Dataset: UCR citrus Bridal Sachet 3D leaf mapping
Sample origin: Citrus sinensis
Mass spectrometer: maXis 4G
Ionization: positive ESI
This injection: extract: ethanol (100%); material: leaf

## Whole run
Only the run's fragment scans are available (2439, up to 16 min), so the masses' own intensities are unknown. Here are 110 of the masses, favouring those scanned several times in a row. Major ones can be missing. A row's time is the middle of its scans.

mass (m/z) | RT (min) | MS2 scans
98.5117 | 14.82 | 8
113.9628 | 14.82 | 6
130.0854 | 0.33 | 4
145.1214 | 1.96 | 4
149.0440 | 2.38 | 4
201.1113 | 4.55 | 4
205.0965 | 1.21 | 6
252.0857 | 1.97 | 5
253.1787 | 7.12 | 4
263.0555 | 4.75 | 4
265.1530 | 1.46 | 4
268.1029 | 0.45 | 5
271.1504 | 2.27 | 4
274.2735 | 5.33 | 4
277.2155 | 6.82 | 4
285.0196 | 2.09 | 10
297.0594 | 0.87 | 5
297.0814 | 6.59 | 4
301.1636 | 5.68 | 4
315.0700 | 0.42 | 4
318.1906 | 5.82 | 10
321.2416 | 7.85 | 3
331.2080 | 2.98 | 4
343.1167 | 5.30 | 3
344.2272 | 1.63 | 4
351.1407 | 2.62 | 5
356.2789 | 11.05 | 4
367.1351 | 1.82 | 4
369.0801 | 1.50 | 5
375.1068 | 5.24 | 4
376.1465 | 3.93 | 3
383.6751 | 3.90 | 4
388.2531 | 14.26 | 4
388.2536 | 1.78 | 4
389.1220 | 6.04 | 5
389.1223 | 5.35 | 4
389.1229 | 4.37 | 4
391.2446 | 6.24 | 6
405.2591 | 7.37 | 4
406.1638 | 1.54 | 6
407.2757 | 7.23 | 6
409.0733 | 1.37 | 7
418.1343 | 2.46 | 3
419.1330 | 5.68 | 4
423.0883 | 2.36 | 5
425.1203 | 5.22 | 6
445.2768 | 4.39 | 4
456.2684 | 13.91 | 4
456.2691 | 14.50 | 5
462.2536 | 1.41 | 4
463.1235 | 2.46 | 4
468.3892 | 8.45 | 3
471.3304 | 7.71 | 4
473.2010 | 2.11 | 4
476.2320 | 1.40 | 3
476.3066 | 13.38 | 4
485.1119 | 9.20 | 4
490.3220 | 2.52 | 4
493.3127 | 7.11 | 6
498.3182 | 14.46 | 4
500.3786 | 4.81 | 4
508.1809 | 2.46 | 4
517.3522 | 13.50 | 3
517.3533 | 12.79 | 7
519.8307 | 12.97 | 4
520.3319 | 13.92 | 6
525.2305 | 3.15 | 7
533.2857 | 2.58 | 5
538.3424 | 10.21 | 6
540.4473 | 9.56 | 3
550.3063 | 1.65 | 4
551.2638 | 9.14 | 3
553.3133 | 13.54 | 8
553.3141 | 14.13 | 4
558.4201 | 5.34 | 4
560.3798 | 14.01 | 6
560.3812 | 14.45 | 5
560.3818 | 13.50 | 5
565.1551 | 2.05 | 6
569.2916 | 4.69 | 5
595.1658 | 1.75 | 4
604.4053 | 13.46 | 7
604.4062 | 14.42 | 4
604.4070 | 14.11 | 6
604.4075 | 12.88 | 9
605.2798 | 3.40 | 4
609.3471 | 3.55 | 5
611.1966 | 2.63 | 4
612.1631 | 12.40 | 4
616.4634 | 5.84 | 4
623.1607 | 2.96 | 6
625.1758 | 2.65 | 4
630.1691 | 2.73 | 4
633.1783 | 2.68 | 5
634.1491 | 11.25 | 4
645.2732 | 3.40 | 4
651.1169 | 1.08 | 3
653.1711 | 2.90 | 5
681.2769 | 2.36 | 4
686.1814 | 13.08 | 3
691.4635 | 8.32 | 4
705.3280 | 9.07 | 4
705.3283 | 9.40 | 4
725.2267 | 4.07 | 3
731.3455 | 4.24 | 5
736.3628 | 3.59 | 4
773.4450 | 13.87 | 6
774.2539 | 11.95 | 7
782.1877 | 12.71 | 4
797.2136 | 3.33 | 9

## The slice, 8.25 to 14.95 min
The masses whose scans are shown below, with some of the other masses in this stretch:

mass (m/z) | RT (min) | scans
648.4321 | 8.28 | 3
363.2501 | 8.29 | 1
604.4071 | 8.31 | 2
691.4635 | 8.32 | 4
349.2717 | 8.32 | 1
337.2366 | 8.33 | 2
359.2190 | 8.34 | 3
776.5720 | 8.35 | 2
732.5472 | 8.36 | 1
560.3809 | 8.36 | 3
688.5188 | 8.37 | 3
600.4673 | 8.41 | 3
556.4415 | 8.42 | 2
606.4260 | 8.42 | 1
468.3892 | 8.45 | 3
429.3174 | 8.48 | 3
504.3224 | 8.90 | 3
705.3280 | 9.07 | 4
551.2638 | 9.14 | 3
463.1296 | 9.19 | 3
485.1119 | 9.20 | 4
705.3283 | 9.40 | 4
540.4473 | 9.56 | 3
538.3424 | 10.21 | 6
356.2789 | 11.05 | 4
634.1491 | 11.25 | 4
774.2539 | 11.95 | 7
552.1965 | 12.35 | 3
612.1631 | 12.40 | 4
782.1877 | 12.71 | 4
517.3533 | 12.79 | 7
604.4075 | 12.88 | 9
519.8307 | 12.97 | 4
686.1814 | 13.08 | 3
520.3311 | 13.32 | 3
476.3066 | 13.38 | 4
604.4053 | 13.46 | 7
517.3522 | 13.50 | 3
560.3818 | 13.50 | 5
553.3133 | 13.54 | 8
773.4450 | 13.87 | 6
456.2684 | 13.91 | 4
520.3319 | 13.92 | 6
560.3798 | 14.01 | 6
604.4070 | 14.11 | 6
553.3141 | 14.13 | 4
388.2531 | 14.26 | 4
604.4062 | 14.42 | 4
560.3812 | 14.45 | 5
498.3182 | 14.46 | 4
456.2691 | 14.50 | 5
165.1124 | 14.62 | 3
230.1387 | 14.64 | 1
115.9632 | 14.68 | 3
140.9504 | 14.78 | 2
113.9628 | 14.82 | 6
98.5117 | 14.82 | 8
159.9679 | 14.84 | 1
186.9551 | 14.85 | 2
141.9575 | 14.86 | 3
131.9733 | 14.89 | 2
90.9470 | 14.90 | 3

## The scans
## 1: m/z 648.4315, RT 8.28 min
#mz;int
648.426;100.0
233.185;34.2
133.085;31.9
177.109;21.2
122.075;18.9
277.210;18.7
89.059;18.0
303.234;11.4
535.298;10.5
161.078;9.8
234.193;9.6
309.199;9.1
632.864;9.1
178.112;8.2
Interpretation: Ion formula probably C33H62NO11+. The call may need more than this one scan.

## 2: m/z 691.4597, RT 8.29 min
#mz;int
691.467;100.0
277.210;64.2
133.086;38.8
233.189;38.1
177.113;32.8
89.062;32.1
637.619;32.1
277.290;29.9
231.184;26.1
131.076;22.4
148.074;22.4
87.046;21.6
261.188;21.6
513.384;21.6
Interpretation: Ion formula probably C36H67O12+. A better scan would help confirm this.

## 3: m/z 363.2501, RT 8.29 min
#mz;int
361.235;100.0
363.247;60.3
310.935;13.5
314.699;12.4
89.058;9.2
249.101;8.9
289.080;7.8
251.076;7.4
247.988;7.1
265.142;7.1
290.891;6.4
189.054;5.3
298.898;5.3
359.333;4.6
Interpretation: Ion formula probably C20H36NaO4+. A better scan would help confirm this.

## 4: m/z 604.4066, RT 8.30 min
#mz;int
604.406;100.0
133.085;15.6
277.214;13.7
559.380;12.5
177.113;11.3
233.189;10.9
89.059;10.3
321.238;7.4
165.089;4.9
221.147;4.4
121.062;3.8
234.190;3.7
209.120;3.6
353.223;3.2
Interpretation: Ion formula probably C28H62NO10S+. The call may need more than this one scan.
Peaks: 89.059 = C4H9O2+; 133.085 = C6H13O3+; 165.089 = C10H13O2+; 177.113 = C8H17O4+; 209.120 = C9H21O3S+; 233.189 = C16H25O+; 277.214 = C18H29O2+; 604.406 = C28H62NO10S+ precursor

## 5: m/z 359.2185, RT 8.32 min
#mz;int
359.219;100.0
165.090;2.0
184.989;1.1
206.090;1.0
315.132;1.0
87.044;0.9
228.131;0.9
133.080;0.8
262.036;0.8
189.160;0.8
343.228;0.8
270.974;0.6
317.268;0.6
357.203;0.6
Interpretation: Ion formula probably C20H32NaO4+. A better scan would help confirm this.

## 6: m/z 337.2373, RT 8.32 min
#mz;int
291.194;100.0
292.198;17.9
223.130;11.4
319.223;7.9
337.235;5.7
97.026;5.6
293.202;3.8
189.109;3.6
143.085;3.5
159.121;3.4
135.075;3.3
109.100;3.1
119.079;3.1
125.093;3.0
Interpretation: Tentatively the lipid FA 18:4;O2 ethyl ester (C20H32O4, [M+H]+).
Peaks: 223.130 = C13H19O3+; 291.194 = C18H27O3+ (C2H6O lost); 319.223 = C20H31O3+ (H2O lost); 337.235 = C20H33O4+ precursor

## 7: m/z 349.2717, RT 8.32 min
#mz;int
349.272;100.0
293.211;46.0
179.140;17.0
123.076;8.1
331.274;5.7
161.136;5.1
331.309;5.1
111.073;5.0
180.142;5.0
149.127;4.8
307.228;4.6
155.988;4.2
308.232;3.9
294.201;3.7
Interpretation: Composition C22H37O3+; not identified further. A better scan would help confirm this.

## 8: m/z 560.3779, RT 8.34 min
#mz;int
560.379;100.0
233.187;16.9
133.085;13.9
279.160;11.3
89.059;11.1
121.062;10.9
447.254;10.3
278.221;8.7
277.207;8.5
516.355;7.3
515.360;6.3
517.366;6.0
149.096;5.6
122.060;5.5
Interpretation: Ion formula probably C29H54NO9+. A better scan would help confirm this.
Peaks: 89.059 = C4H9O2+; 133.085 = C6H13O3+; 149.096 = C10H13O+; 233.187 = C16H25O+; 279.160 = C16H23O4+; 447.254 = C22H39O9+; 515.360 = C28H51O8+ (CH3NO lost); 516.355 = C27H50NO8+ (C2H4O lost); 560.379 = C29H54NO9+ precursor

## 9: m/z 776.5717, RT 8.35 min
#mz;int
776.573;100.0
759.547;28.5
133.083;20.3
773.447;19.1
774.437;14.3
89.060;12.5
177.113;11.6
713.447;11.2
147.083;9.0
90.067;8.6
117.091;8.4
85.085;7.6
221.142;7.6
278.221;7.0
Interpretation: Ion formula probably C38H82NO14+. A better scan would help confirm this.

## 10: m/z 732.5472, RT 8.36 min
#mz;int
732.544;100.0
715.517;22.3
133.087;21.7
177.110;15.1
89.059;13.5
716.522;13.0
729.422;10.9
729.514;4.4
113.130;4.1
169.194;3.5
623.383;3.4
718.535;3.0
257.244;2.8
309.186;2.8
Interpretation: Ion C36H78NO13+, likely [M+NH4]+ of C36H74O13; structure open.
Peaks: 89.059 = C4H9O2+; 133.087 = C6H13O3+; 169.194 = C12H25+; 177.110 = C8H17O4+; 309.186 = C21H25O2+; 715.517 = C36H75O13+ (NH3 lost); 732.544 = C36H78NO13+ precursor
Candidates for C36H74O13 [M+NH4]+, with the chance of each: CCCCCCCCCCCCOCCOCCOCCOCCOCCOCCOCCOCCOCCOCCOCCOCCO: 45%; CCCCCCCCCCCCC(O)COCCOCCOCCOCCOCCOCCOCCOCCOCCOCCOCCO: 3%; something else: 52%

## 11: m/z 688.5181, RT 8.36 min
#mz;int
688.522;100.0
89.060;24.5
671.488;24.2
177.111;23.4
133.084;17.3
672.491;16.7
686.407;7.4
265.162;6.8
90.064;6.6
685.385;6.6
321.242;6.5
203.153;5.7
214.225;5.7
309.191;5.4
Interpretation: Ion formula probably C34H74NO12+.
Peaks: 89.060 = C4H9O2+; 177.111 = C8H17O4+; 265.162 = C12H25O6+; 309.191 = C14H29O7+; 321.242 = C20H33O3+; 671.488 = C34H71O12+ (NH3 lost); 672.491 = C33H70NO12+ (CH4 lost); 688.522 = C34H74NO12+ precursor

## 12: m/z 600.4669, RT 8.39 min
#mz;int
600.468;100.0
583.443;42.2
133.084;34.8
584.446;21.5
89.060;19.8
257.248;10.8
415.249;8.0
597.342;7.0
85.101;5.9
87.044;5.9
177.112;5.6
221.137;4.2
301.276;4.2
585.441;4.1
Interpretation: Likely Polidocanol, CCCCCCCCCCCCOCCOCCOCCOCCOCCOCCOCCOCCOCCO or a close isomer (C30H62O10, [M+NH4]+).
Peaks: 85.101 = C6H13+; 87.044 = C4H7O2+; 89.060 = C4H9O2+; 133.084 = C6H13O3+; 177.112 = C8H17O4+; 221.137 = C10H21O5+; 257.248 = C16H33O2+; 415.249 = C18H39O10+; 583.443 = C30H63O10+ (NH3 lost); 600.468 = C30H66NO10+ precursor

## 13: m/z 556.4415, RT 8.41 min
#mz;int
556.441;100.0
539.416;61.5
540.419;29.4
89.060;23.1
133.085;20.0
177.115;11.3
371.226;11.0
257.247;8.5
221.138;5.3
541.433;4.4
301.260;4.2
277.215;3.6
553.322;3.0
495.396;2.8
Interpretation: [M+NH4]+ of C28H58O9; a weak lead is Octaethylene glycol monododecyl ether, CCCCCCCCCCCCOCCOCCOCCOCCOCCOCCOCCOCCO or something close to it.
Peaks: 89.060 = C4H9O2+; 133.085 = C6H13O3+; 221.138 = C10H21O5+; 257.247 = C16H33O2+; 277.215 = C18H29O2+; 371.226 = C16H35O9+; 539.416 = C28H59O9+ (NH3 lost); 556.441 = C28H62NO9+ precursor

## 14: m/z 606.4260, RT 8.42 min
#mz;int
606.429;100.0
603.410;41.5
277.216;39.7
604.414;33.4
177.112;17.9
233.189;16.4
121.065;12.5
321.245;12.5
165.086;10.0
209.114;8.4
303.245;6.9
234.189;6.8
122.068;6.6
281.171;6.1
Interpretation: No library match. No formula scored well.

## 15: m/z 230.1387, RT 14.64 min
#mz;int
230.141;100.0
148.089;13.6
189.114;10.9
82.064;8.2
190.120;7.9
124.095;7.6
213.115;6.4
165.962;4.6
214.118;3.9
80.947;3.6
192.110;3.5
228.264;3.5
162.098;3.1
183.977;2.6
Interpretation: Composition C12H16N5+; not identified further. A better scan would help confirm this.

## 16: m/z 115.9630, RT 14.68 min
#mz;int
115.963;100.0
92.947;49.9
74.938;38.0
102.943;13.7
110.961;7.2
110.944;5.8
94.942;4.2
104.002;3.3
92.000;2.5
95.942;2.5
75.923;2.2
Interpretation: Likely inorganic or metal-containing ion.

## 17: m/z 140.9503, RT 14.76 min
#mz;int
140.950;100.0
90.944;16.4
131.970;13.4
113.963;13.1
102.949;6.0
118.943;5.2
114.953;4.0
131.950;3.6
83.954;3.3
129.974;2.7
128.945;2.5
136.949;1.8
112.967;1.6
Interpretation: Likely inorganic or metal-containing ion. A better scan would help confirm this.

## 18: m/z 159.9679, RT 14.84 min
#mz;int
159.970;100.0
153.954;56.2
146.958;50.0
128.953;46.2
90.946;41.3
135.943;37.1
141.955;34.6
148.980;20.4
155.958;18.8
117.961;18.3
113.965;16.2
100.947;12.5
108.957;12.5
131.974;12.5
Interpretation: Likely inorganic or metal-containing ion.

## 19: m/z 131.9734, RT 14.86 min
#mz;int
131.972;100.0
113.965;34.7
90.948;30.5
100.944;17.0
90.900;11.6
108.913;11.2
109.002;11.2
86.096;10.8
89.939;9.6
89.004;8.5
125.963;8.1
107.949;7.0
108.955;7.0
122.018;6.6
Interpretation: Likely inorganic or metal-containing ion.

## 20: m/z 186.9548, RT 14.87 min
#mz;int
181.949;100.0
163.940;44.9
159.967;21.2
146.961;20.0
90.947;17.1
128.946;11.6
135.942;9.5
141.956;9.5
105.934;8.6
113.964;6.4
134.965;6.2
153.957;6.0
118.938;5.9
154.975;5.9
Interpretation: Likely inorganic or metal-containing ion.

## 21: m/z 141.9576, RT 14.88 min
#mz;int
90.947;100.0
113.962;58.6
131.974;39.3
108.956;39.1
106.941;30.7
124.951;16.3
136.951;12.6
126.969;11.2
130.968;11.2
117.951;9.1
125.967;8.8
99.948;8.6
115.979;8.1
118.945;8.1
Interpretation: Likely inorganic or metal-containing ion.

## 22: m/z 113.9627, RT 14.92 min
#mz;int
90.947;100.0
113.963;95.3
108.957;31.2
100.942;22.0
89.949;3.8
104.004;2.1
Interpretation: Probably not a sample metabolite as such: iron adduct ion, FeC2H4NO+. A better scan would help confirm this.

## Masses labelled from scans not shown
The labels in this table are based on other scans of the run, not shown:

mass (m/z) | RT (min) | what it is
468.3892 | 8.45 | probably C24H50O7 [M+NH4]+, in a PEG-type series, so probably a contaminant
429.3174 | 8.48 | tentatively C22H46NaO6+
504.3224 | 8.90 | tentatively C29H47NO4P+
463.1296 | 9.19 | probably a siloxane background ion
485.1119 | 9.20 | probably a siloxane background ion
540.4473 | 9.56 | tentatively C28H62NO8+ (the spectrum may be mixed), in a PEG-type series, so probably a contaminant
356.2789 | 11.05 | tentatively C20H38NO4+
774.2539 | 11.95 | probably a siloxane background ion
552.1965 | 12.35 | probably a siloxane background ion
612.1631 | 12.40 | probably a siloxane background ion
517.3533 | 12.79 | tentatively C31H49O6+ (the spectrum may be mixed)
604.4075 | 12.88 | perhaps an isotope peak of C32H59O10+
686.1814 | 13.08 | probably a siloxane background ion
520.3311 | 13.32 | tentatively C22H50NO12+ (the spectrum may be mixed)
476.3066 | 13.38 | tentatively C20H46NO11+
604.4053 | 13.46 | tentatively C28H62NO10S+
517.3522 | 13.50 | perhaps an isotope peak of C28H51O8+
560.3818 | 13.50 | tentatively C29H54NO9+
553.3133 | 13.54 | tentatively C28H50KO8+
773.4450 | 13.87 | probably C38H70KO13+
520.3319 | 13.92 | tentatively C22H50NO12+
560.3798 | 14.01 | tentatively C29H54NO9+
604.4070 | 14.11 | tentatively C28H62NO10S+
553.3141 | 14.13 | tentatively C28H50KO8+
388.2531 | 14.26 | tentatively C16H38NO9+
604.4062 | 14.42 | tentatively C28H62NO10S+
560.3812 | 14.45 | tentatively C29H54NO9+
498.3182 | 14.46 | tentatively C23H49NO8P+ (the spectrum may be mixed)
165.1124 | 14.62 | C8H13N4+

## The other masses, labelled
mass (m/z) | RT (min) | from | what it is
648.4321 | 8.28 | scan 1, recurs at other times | tentatively C33H62NO11+ (perhaps background, or a peak's tail)
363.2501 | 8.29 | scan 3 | tentatively C20H36NaO4+
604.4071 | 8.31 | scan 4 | tentatively C28H62NO10S+
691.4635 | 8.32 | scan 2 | tentatively C36H67O12+
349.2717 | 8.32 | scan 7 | probably C22H37O3+
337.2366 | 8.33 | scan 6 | tentatively FA 18:4;O2 ethyl ester, C20H32O4 [M+H]+
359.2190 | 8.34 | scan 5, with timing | probably [M+Na]+ of the molecule that gives 337.2366 (tentatively FA 18:4;O2 ethyl ester)
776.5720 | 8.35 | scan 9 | tentatively C38H82NO14+, in a PEG-type series, so probably a contaminant
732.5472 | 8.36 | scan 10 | probably C36H74O13 [M+NH4]+, in a PEG-type series, so probably a contaminant
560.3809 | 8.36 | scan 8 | tentatively C29H54NO9+
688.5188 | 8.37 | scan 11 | tentatively C34H74NO12+, in a PEG-type series, so probably a contaminant
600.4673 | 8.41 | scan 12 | likely Polidocanol or an isomer, C30H62O10 [M+NH4]+, usually a lab contaminant
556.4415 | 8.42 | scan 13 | tentatively Octaethylene glycol monododecyl ether or an isomer, C28H58O9 [M+NH4]+, usually a lab contaminant
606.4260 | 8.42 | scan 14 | unassigned
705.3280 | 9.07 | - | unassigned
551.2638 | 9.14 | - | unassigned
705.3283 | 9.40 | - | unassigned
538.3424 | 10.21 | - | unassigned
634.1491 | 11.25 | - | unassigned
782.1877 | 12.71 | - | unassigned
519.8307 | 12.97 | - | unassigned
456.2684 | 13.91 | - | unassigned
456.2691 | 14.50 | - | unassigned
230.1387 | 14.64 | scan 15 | probably C12H16N5+
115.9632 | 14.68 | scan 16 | probably an inorganic or metal-containing ion
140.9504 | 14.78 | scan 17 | probably an inorganic or metal-containing ion
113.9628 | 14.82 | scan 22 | probably an iron adduct ion
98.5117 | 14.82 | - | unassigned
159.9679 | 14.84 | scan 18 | probably an inorganic or metal-containing ion
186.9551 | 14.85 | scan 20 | probably an inorganic or metal-containing ion
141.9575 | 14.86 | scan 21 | probably an inorganic or metal-containing ion
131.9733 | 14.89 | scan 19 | probably an inorganic or metal-containing ion
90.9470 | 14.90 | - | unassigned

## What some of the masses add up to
- At 8.33 min, 2 masses probably come from one molecule, tentatively FA 18:4;O2 ethyl ester (C20H32O4): 337.2366 [M+H]+ and 359.2190 [M+Na]+.